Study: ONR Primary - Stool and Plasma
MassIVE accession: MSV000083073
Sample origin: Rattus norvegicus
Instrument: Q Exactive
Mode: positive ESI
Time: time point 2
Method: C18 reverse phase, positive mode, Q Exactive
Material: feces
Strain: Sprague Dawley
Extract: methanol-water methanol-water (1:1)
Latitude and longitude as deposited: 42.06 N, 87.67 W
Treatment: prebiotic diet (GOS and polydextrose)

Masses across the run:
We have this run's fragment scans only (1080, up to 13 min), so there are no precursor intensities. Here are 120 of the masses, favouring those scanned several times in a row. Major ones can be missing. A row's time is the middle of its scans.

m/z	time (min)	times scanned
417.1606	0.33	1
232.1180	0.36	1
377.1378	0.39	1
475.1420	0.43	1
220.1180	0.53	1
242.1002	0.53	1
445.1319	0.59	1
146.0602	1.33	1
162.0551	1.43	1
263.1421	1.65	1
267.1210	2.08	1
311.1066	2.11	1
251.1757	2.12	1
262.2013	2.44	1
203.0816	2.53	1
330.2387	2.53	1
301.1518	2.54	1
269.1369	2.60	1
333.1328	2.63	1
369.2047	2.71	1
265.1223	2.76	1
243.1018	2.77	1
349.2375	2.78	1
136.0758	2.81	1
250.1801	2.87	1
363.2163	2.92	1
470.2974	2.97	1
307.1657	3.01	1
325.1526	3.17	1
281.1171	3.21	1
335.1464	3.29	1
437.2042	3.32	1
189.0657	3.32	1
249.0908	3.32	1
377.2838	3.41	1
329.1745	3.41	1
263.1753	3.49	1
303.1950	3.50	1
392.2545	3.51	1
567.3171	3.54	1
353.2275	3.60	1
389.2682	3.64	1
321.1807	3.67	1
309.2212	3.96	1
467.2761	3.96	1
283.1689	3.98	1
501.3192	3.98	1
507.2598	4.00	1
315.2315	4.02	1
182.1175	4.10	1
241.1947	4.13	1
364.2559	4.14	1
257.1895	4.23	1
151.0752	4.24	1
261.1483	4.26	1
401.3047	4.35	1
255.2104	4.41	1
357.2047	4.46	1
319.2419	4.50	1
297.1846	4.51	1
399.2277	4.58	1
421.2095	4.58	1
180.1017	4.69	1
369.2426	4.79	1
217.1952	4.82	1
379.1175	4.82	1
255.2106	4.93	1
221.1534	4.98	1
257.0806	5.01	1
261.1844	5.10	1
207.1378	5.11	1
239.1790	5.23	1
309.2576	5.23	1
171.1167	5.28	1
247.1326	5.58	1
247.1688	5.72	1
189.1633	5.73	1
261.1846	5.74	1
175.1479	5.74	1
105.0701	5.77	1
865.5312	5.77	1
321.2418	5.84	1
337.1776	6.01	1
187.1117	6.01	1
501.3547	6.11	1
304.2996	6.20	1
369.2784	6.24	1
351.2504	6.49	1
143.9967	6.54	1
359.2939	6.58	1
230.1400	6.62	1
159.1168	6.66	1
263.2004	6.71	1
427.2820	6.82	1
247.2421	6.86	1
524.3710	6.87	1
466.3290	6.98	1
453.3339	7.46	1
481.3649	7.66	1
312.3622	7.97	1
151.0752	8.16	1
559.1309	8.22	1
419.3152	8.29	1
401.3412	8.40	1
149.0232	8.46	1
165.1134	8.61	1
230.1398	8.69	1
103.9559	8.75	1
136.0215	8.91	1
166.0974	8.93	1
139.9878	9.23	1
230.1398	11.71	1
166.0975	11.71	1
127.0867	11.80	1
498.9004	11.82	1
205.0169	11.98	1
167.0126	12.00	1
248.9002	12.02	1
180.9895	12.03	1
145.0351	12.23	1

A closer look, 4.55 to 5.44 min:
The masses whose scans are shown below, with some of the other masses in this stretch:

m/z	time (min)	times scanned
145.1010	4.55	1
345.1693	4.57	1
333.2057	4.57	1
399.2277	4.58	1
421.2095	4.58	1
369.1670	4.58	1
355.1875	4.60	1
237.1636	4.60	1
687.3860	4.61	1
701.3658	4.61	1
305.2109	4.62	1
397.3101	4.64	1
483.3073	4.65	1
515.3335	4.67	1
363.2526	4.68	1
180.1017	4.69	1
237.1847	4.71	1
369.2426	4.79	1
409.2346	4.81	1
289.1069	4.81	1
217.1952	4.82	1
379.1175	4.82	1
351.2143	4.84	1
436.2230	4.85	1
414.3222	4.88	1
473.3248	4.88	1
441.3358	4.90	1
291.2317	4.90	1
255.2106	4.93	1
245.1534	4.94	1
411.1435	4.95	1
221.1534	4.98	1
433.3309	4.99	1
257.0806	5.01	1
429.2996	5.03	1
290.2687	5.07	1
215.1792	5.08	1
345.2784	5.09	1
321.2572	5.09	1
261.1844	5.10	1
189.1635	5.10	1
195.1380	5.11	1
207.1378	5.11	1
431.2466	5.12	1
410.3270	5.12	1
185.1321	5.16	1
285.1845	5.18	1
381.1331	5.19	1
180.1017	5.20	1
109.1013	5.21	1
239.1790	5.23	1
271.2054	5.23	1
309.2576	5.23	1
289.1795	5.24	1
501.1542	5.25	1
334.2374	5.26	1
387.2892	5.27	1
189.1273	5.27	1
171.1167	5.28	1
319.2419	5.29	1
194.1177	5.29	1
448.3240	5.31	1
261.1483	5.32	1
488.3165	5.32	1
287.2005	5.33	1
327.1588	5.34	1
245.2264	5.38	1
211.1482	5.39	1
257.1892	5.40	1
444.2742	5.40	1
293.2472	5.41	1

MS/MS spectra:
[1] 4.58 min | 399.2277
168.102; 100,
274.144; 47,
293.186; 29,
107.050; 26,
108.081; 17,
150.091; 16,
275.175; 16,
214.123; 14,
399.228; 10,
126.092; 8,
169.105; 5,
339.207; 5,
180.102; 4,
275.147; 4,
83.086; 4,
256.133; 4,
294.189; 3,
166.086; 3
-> C23H31N2O4+; most likely C23H30N2O4 as [M+H]+. No structure assigned. Confidence 0.84.
Peaks:
  83.086: C6H11+
  107.050: C7H7O+
  108.081: C7H10N+
  126.092: C7H12NO+
  150.091: C9H12NO+
  168.102: C9H14NO2+
  180.102: C10H14NO2+
  214.123: C14H16NO+
  274.144: C16H20NO3+
  275.175: C16H23N2O2+
  293.186: C16H25N2O3+
  339.207: C21H27N2O2+ (loss of C2H4O2)
  399.228: C23H31N2O4+ (precursor)

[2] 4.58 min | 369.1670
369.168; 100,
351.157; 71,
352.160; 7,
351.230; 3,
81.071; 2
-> C20H26NaO5+; most likely C20H26O5 as [M+Na]+. No structure assigned. Confidence 0.97. Class: Prenol lipids.
Peaks:
  351.157: C20H24NaO4+ (loss of H2O)
  369.168: C20H26NaO5+ (precursor)

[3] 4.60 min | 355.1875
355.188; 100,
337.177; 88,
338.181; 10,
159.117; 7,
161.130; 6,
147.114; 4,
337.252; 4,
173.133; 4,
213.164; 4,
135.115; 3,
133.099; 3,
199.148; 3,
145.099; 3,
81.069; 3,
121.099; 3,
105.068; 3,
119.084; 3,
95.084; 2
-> C20H28NaO4+; most likely C20H28O4 as [M+Na]+. No structure assigned. Confidence 0.96.
Peaks:
  159.117: C12H15+
  173.133: C13H17+
  337.177: C20H26NaO3+ (loss of H2O)
  355.188: C20H28NaO4+ (precursor)

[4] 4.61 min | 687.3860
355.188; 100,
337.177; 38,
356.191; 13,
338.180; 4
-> Comes out with scan 3, and together they fit one molecule, C20H28O4, as [M+Na]+ there and [2M+Na]+ here. So this ion is probably C40H56NaO8+.
Peaks:
  337.177: C20H26NaO3+
  355.188: C20H28NaO4+

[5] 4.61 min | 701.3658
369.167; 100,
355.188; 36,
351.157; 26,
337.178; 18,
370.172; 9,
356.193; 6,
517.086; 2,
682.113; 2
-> Tentative composition C40H54NaO9+. Confidence 0.60.
Peaks:
  337.178: C20H26NaO3+
  351.157: C20H24NaO4+
  355.188: C20H28NaO4+
  369.167: C20H26NaO5+

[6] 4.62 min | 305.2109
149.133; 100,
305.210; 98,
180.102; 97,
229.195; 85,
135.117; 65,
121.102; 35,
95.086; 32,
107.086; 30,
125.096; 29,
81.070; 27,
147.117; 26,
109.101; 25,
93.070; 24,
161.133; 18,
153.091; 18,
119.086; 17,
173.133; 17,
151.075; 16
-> Composition C19H29O3+; not identified further. Confidence 1.00.
Peaks:
  81.070: C6H9+
  93.070: C7H9+
  95.086: C7H11+
  107.086: C8H11+
  109.101: C8H13+
  119.086: C9H11+
  121.102: C9H13+
  125.096: C8H13O+
  135.117: C10H15+
  147.117: C11H15+
  149.133: C11H17+
  151.075: C9H11O2+
  153.091: C9H13O2+
  161.133: C12H17+
  173.133: C13H17+
  229.195: C17H25+ (loss of C2H4O3)
  305.210: C19H29O3+ (precursor)

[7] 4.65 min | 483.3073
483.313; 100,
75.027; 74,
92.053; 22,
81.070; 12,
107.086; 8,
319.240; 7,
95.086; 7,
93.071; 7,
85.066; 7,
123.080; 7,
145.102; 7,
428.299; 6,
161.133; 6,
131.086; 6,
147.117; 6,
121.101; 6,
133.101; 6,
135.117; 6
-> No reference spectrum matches. No formula scored well. Fragments with one fitting formula: 161.133 C12H17+, 147.117 C11H15+, 145.102 C11H13+, 133.101 C10H13+, 131.086 C10H11+, 123.080 C8H11O+, 121.101 C9H13+, 107.086 C8H11+, 95.086 C7H11+, 93.071 C7H9+, 81.070 C6H9+.

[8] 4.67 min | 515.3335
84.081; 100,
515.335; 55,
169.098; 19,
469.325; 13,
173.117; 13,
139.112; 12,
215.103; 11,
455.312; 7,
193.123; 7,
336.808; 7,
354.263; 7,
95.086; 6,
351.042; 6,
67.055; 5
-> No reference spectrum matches. No formula scored well. Fragments with one fitting formula: 169.098 C8H13N2O2+, 139.112 C9H15O+, 95.086 C7H11+, 84.081 C5H10N+. Often a marker: 84.081 (lysine or pipecolate immonium); isomers are possible.

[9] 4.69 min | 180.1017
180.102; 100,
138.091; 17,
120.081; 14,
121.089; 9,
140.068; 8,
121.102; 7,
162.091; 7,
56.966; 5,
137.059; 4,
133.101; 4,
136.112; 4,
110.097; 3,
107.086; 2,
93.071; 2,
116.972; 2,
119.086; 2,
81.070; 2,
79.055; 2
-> Composition C10H14NO2+; not identified further. Confidence 0.99.
Peaks:
  79.055: C6H7+
  81.070: C6H9+ (loss of C4H5NO2)
  93.071: C7H9+ (loss of C3H5NO2)
  107.086: C8H11+ (loss of C2H3NO2)
  110.097: C7H12N+ (loss of C3H2O2)
  119.086: C9H11+ (loss of CH3NO2)
  120.081: C8H10N+ (loss of C2H4O2)
  121.089: C8H11N+•
  121.102: C9H13+ (loss of CHNO2)
  136.112: C9H14N+ (loss of CO2)
  137.059: C8H9O2+ (loss of C2H5N)
  138.091: C8H12NO+ (loss of C2H2O)
  162.091: C10H12NO+ (loss of H2O)
  180.102: C10H14NO2+ (precursor)

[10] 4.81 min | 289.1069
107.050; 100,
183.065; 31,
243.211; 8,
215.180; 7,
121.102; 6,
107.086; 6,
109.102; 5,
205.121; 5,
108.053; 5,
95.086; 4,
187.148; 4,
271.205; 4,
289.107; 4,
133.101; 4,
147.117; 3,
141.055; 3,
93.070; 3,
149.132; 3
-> C16H17O5+; most likely C16H16O5 as [M+H]+. No structure assigned. Confidence 0.99. Class: Linear 1,3-diarylpropanoids.
Chance of each structure for C16H16O5 [M+H]+:
  Asebogenin, COc1cc(O)c(C(=O)CCc2ccc(O)cc2)c(O)c1 0.18
  COc1cc(O)cc(O)c1C(=O)CCc1ccc(O)cc1 0.05
  not listed 0.77
Peaks:
  95.086: C7H11+
  107.050: C7H7O+
  107.086: C8H11+
  109.102: C8H13+
  121.102: C9H13+
  183.065: C9H11O4+
  289.107: C16H17O5+ (precursor)

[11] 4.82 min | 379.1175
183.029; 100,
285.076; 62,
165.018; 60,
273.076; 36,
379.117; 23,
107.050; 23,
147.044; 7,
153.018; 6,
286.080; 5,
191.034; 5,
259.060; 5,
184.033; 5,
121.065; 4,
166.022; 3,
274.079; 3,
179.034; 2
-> C22H19O6+; most likely C22H18O6 as [M+H]+. No structure assigned. Confidence 1.00. Class: Diarylheptanoids.
Chance of each structure for C22H18O6 [M+H]+:
  Phelligrin A, O=C1CC(c2ccc(O)cc2)Oc2cc(O)c(Cc3ccccc3O)c(O)c21 0.13
  O=C1CC(c2ccc(O)cc2)Oc2c(Cc3ccccc3O)c(O)cc(O)c21 (in silico) 0.04
  not listed 0.83
Peaks:
  107.050: C7H7O+
  147.044: C9H7O2+
  153.018: C7H5O4+
  165.018: C8H5O4+
  183.029: C8H7O5+
  191.034: C10H7O4+
  259.060: C14H11O5+
  273.076: C15H13O5+
  285.076: C16H13O5+ (loss of C6H6O)
  379.117: C22H19O6+ (precursor)

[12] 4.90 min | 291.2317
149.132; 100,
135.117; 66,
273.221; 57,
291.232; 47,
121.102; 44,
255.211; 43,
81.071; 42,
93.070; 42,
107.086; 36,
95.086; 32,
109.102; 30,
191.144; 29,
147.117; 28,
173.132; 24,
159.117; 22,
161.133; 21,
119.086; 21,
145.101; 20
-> C19H31O2+; most likely C19H30O2 as [M+H]+. No structure assigned. Confidence 0.71.
Chance of each structure for C19H30O2 [M+H]+:
  androst-5-en-3beta,17beta-diol, CC12CCC(O)CC1=CCC1C2CCC2(C)C(O)CCC12 0.11
  not listed 0.89
Peaks:
  81.071: C6H9+
  93.070: C7H9+
  95.086: C7H11+
  107.086: C8H11+
  109.102: C8H13+
  119.086: C9H11+
  121.102: C9H13+
  135.117: C10H15+
  145.101: C11H13+
  147.117: C11H15+
  149.132: C11H17+
  159.117: C12H15+
  161.133: C12H17+
  173.132: C13H17+
  191.144: C13H19O+
  255.211: C19H27+ (loss of 2 H2O)
  273.221: C19H29O+ (loss of H2O)
  291.232: C19H31O2+ (precursor)

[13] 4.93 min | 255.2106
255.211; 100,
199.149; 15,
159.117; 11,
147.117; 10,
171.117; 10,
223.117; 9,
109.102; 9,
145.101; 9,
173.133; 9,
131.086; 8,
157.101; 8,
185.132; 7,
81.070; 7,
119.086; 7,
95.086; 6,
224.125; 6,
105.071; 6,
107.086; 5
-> Comes out with scan 12, and together they fit one molecule, C19H30O2, as [M+H]+ there and [M+H-2H2O]+ here. The ion is then C19H27+.
Peaks:
  81.070: C6H9+
  95.086: C7H11+
  105.071: C8H9+
  107.086: C8H11+
  109.102: C8H13+
  119.086: C9H11+
  131.086: C10H11+
  145.101: C11H13+
  147.117: C11H15+
  157.101: C12H13+ (loss of C7H14)
  159.117: C12H15+ (loss of C7H12)
  171.117: C13H15+ (loss of C6H12)
  173.133: C13H17+ (loss of C6H10)
  185.132: C14H17+ (loss of C5H10)
  199.149: C15H19+ (loss of C4H8)
  255.211: C19H27+ (precursor)

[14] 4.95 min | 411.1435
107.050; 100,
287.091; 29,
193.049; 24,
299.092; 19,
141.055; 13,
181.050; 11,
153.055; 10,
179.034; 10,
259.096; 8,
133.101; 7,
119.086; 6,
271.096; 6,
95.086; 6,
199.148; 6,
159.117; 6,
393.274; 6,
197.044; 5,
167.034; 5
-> C23H23O7+; most likely C23H22O7 as [M+H]+. No structure assigned. Confidence 0.97. Class: Diarylheptanoids.
Chance of each structure for C23H22O7 [M+H]+:
  COc1cc(O)c(Cc2ccccc2O)c(O)c1C(=O)C(O)Cc1ccc(O)cc1 (in silico) 0.15
  not listed 0.85
Peaks:
  95.086: C7H11+
  107.050: C7H7O+
  119.086: C9H11+
  133.101: C10H13+
  141.055: C7H9O3+
  153.055: C8H9O3+
  159.117: C12H15+
  167.034: C8H7O4+
  179.034: C9H7O4+
  181.050: C9H9O4+
  193.049: C10H9O4+
  197.044: C9H9O5+
  199.148: C15H19+
  259.096: C15H15O4+
  271.096: C16H15O4+
  299.092: C17H15O5+

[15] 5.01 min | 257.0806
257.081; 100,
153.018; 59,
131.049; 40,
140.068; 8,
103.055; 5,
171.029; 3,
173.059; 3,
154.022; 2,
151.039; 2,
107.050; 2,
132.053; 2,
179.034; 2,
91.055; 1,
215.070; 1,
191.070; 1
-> Pinocembrin, C15H12O4, [M+H]+, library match (level 2). SMILES O=C1CC(c2ccccc2)Oc2cc(O)cc(O)c21. Belongs to Phenylpropanoids and polyketides / Flavonoids.
Peaks:
  103.055: C8H7+
  107.050: C7H7O+
  131.049: C9H7O+
  151.039: C8H7O3+
  153.018: C7H5O4+
  173.059: C11H9O2+ (loss of C4H4O2)
  179.034: C9H7O4+ (loss of C6H6)
  191.070: C11H11O3+ (loss of C4H2O)
  215.070: C13H11O3+ (loss of C2H2O)
  257.081: C15H13O4+ (precursor)

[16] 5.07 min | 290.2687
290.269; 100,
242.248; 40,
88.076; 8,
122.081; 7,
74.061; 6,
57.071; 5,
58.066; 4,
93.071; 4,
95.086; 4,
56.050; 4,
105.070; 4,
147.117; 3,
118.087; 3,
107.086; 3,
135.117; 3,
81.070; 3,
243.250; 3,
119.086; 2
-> Composition C16H36NO3+; not identified further. Confidence 0.95.
Peaks:
  56.050: C3H6N+
  57.071: C4H9+
  58.066: C3H8N+
  74.061: C3H8NO+
  81.070: C6H9+
  88.076: C4H10NO+
  93.071: C7H9+
  95.086: C7H11+
  105.070: C8H9+
  107.086: C8H11+
  118.087: C5H12NO2+
  119.086: C9H11+
  122.081: C4H12NO3+
  135.117: C10H15+
  147.117: C11H15+
  242.248: C15H32NO+ (loss of CH4O2)
  290.269: C16H36NO3+ (precursor)

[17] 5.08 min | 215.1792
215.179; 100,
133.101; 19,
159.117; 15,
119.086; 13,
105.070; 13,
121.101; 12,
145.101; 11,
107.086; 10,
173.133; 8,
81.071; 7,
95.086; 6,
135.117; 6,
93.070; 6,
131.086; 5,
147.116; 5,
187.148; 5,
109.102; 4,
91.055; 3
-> Composition C16H23+; not identified further. May be an in-source fragment. Confidence 1.00.
Peaks:
  81.071: C6H9+
  91.055: C7H7+
  93.070: C7H9+
  95.086: C7H11+
  105.070: C8H9+
  107.086: C8H11+
  109.102: C8H13+
  119.086: C9H11+ (loss of C7H12)
  121.101: C9H13+ (loss of C7H10)
  131.086: C10H11+ (loss of C6H12)
  133.101: C10H13+ (loss of C6H10)
  135.117: C10H15+ (loss of C6H8)
  145.101: C11H13+ (loss of C5H10)
  147.116: C11H15+ (loss of C5H8)
  159.117: C12H15+ (loss of C4H8)
  173.133: C13H17+ (loss of C3H6)
  187.148: C14H19+ (loss of C2H4)
  215.179: C16H23+ (precursor)

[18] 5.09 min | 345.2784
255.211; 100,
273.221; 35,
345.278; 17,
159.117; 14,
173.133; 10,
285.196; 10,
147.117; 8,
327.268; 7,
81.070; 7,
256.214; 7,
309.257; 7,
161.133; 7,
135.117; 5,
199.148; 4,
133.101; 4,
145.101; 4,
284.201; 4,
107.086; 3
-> Composition C23H37O2+; not identified further. Confidence 0.99. Class: Steroids and steroid derivatives.
Peaks:
  81.070: C6H9+
  135.117: C10H15+
  147.117: C11H15+
  159.117: C12H15+
  161.133: C12H17+
  173.133: C13H17+
  199.148: C15H19+
  255.211: C19H27+ (loss of C4H10O2)
  273.221: C19H29O+ (loss of C4H8O)
  327.268: C23H35O+ (loss of H2O)
  345.278: C23H37O2+ (precursor)

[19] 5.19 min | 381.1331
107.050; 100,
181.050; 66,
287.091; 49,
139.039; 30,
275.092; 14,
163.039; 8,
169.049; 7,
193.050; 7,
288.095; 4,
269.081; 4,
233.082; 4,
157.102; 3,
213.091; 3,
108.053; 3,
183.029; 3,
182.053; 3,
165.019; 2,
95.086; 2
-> Composition C22H21O6+; not identified further. Confidence 0.99. Class: Diarylheptanoids.
Peaks:
  107.050: C7H7O+
  139.039: C7H7O3+
  163.039: C9H7O3+
  169.049: C8H9O4+
  181.050: C9H9O4+
  193.050: C10H9O4+
  233.082: C13H13O4+
  269.081: C16H13O4+
  275.092: C15H15O5+
  287.091: C16H15O5+ (loss of C6H6O)

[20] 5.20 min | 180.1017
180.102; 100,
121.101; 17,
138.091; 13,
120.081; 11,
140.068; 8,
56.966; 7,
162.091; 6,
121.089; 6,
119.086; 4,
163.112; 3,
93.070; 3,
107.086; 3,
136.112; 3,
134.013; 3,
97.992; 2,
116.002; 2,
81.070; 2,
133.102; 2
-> Composition C10H14NO2+; not identified further. Confidence 0.99.
Peaks:
  81.070: C6H9+ (loss of C4H5NO2)
  93.070: C7H9+ (loss of C3H5NO2)
  107.086: C8H11+ (loss of C2H3NO2)
  119.086: C9H11+ (loss of CH3NO2)
  120.081: C8H10N+ (loss of C2H4O2)
  121.089: C8H11N+•
  121.101: C9H13+ (loss of CHNO2)
  136.112: C9H14N+ (loss of CO2)
  138.091: C8H12NO+ (loss of C2H2O)
  162.091: C10H12NO+ (loss of H2O)
  180.102: C10H14NO2+ (precursor)

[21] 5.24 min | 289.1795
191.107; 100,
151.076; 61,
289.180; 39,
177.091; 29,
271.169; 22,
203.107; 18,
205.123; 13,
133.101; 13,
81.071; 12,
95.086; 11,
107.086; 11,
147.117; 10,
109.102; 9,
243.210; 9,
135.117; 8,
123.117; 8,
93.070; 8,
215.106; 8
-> Composition C18H25O3+; not identified further. Confidence 0.99.
Peaks:
  81.071: C6H9+
  93.070: C7H9+
  95.086: C7H11+
  107.086: C8H11+
  109.102: C8H13+
  123.117: C9H15+
  133.101: C10H13+
  135.117: C10H15+
  147.117: C11H15+
  151.076: C9H11O2+
  177.091: C11H13O2+
  191.107: C12H15O2+ (loss of C6H10O)
  203.107: C13H15O2+ (loss of C5H10O)
  205.123: C13H17O2+ (loss of C5H8O)
  271.169: C18H23O2+ (loss of H2O)
  289.180: C18H25O3+ (precursor)

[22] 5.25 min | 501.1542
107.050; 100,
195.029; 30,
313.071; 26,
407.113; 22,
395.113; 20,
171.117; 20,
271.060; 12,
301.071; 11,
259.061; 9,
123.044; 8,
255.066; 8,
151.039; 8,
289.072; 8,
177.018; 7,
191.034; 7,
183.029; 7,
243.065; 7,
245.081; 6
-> C29H25O8+; most likely C29H24O8 as [M+H]+. No structure assigned. Confidence 0.97. Class: Diarylheptanoids.
Chance of each structure for C29H24O8 [M+H]+:
  gericudranin D, O=C1c2c(O)c(Cc3ccc(O)cc3)c(O)c(Cc3ccc(O)cc3)c2OC(c2ccc(O)cc2)C1O 0.13
  not listed 0.87
Peaks:
  107.050: C7H7O+
  123.044: C7H7O2+
  151.039: C8H7O3+
  171.117: C13H15+
  177.018: C9H5O4+
  183.029: C8H7O5+
  191.034: C10H7O4+
  195.029: C9H7O5+
  243.065: C14H11O4+
  245.081: C14H13O4+
  255.066: C15H11O4+
  259.061: C14H11O5+
  271.060: C15H11O5+
  289.072: C15H13O6+
  301.071: C16H13O6+
  313.071: C17H13O6+
  395.113: C22H19O7+
  407.113: C23H19O7+ (loss of C6H6O)

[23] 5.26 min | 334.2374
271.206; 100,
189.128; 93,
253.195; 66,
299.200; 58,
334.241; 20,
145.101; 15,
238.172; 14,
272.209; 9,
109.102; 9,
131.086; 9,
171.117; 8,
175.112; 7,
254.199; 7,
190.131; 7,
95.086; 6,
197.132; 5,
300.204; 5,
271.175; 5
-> C20H32NO3+; most likely C20H28O3 as [M+NH4]+. No structure assigned. Confidence 0.99.
Chance of each structure for C20H28O3 [M+NH4]+:
  CC(C)(O)c1ccc2c(c1)CCC1C(C)(C(=O)O)CCCC21C 0.18
  Majusanic acid E, CC(CO)c1ccc2c(c1)CCC1C(C)(C(=O)O)CCCC21C 0.06
  not listed 0.76
Peaks:
  95.086: C7H11+
  109.102: C8H13+
  131.086: C10H11+
  145.101: C11H13+
  171.117: C13H15+
  175.112: C12H15O+
  189.128: C13H17O+
  238.172: C18H22+•
  253.195: C19H25+
  271.206: C19H27O+ (loss of CH5NO2)
  299.200: C20H27O2+ (loss of H2O + NH3)
  334.241: C20H32NO3+ (precursor)

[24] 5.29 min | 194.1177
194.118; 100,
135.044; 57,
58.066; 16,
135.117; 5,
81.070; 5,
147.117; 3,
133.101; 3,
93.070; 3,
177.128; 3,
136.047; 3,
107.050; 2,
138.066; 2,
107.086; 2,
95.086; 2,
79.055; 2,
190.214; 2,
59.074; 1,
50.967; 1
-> Composition C11H16NO2+; not identified further. Confidence 1.00.
Peaks:
  58.066: C3H8N+
  81.070: C6H9+
  93.070: C7H9+
  107.050: C7H7O+ (loss of C4H9NO)
  133.101: C10H13+ (loss of CH3NO2)
  135.044: C8H7O2+ (loss of C3H9N)
  135.117: C10H15+ (loss of CHNO2)
  194.118: C11H16NO2+ (precursor)

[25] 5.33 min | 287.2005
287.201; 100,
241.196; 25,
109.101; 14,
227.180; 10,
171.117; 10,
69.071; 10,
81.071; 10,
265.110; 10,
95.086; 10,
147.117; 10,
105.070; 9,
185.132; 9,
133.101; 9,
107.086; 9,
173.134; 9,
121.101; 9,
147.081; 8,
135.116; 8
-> Composition C19H27O2+; not identified further. Confidence 1.00.
Peaks:
  69.071: C5H9+
  81.071: C6H9+
  95.086: C7H11+
  105.070: C8H9+
  107.086: C8H11+
  109.101: C8H13+
  121.101: C9H13+
  133.101: C10H13+
  135.116: C10H15+
  147.081: C10H11O+
  147.117: C11H15+
  171.117: C13H15+
  173.134: C13H17+
  227.180: C17H23+ (loss of C2H4O2)
  241.196: C18H25+ (loss of CH2O2)
  287.201: C19H27O2+ (precursor)

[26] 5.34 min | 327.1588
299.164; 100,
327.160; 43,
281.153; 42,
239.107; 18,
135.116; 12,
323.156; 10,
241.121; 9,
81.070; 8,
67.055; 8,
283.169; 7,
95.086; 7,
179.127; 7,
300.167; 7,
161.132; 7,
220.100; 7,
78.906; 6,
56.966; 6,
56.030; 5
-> Composition C20H23O4+; not identified further. Confidence 1.00.
Chance of each structure for C20H22O4 [M+H]+:
  triptonolide, CC(C)c1ccc2c(c1O)C(=O)CC1C3=C(CCC21C)C(=O)OC3 0.23
  CC(C)C1=CC2=CC3OC(=O)C4(C)CCC=C(C2=C(O)C1=O)C34C 0.11
  CC(C)c1cc2c(cc1O)C1(C)CCCC3(C)C(=O)OC(=C31)C2=O 0.09
  Triptoquinonide, CC(C)C1=CC(=O)C2=C(CCC3C4=C(CCC23C)C(=O)OC4)C1=O 0.05
  not listed 0.52
Peaks:
  67.055: C5H7+
  81.070: C6H9+
  95.086: C7H11+
  135.116: C10H15+
  161.132: C12H17+
  239.107: C16H15O2+ (loss of C4H8O2)
  281.153: C19H21O2+ (loss of CH2O2)
  299.164: C19H23O3+ (loss of CO)
  327.160: C20H23O4+ (precursor)

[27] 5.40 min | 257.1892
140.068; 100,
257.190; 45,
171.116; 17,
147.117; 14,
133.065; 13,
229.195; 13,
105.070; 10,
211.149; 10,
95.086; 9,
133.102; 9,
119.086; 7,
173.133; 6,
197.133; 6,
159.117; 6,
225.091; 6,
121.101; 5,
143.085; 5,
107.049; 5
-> Composition C18H25O+; not identified further. This scan alone may not settle the call.

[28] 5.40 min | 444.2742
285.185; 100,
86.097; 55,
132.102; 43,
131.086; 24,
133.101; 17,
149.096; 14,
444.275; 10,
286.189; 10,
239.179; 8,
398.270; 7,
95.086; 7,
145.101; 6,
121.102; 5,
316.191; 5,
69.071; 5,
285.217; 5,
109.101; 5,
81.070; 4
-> C26H38NO5+; most likely C26H37NO5 as [M+H]+. No structure assigned. Confidence 0.86. Class: Prenol lipids.
Chance of each structure for C26H37NO5 [M+H]+:
  CCC(C)C(NC(=O)C(C)c1ccc2c(c1)CCC1C(C)(C(=O)O)CCCC21C)C(=O)O (in silico) 0.10
  not listed 0.90
Peaks:
  69.071: C5H9+
  81.070: C6H9+
  86.097: C5H12N+
  95.086: C7H11+
  109.101: C8H13+
  121.102: C9H13+
  131.086: C10H11+
  132.102: C6H14NO2+
  133.101: C10H13+
  145.101: C11H13+
  149.096: C10H13O+
  239.179: C18H23+
  285.185: C19H25O2+
  316.191: C19H26NO3+
  398.270: C25H36NO3+ (loss of CH2O2)
  444.275: C26H38NO5+ (precursor)

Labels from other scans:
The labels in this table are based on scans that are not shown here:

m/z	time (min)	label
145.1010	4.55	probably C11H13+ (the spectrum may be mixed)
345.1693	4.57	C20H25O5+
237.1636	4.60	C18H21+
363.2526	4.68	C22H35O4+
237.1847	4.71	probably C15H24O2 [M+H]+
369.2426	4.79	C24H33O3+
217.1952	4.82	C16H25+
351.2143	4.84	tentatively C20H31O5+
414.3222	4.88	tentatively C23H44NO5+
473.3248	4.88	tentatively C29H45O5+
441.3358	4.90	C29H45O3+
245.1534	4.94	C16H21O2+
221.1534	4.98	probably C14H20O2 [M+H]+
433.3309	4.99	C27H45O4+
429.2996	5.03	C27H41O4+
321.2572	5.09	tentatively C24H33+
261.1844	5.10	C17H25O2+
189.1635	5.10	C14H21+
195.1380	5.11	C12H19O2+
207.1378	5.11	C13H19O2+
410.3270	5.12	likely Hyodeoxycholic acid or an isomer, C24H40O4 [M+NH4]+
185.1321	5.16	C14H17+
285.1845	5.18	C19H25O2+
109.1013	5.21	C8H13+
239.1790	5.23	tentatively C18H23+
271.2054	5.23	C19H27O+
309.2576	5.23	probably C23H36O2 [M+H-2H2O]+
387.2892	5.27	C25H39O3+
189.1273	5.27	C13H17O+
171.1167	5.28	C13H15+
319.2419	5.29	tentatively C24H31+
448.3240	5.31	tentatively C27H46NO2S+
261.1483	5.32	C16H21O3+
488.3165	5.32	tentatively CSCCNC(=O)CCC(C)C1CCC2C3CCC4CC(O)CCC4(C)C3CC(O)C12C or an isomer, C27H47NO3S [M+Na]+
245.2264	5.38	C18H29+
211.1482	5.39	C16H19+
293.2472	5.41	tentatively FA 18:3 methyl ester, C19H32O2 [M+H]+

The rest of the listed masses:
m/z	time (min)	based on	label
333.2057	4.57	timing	probably [M+H]+ of the molecule that gives 355.1875 (C20H28O4)
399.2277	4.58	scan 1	probably C23H30N2O4 [M+H]+
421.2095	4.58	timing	probably [M+Na]+ of the molecule that gives 399.2277 (C23H30N2O4)
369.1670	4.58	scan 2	probably C20H26O5 [M+Na]+
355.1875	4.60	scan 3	probably C20H28O4 [M+Na]+
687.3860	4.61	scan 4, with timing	probably [2M+Na]+ of the molecule that gives 355.1875 (C20H28O4)
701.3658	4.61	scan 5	tentatively C40H54NaO9+
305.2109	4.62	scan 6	C19H29O3+
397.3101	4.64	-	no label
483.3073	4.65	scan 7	no label
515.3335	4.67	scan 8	no label
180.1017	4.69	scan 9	C10H14NO2+
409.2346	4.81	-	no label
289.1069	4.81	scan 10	probably C16H16O5 [M+H]+
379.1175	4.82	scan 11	probably C22H18O6 [M+H]+
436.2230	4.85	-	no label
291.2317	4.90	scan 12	probably C19H30O2 [M+H]+
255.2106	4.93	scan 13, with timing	probably [M+H-2H2O]+ of the molecule that gives 291.2317 (C19H30O2)
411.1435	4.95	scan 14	probably C23H22O7 [M+H]+
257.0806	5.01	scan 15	putatively Pinocembrin, C15H12O4 [M+H]+
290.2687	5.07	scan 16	C16H36NO3+
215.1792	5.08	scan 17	C16H23+
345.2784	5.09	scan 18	C23H37O2+
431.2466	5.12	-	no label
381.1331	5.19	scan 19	C22H21O6+
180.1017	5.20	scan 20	C10H14NO2+
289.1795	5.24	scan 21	C18H25O3+
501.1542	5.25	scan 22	probably C29H24O8 [M+H]+
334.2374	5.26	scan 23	probably C20H28O3 [M+NH4]+
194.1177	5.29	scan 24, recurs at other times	C11H16NO2+ (perhaps background, or a peak's tail)
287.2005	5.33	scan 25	C19H27O2+
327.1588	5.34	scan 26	C20H23O4+
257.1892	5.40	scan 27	probably C18H25O+
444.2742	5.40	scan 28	probably C26H37NO5 [M+H]+

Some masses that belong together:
- At 4.58 min, 2 masses probably come from one molecule, C23H30N2O4: 399.2277 [M+H]+ and 421.2095 [M+Na]+.
- At 4.60 min, 3 masses probably come from one molecule, C20H28O4: 355.1875 [M+Na]+, 333.2057 [M+H]+ and 687.3860 [2M+Na]+.
- At 4.90 min, 2 masses probably come from one molecule, C19H30O2: 291.2317 [M+H]+ and 255.2106 [M+H-2H2O]+.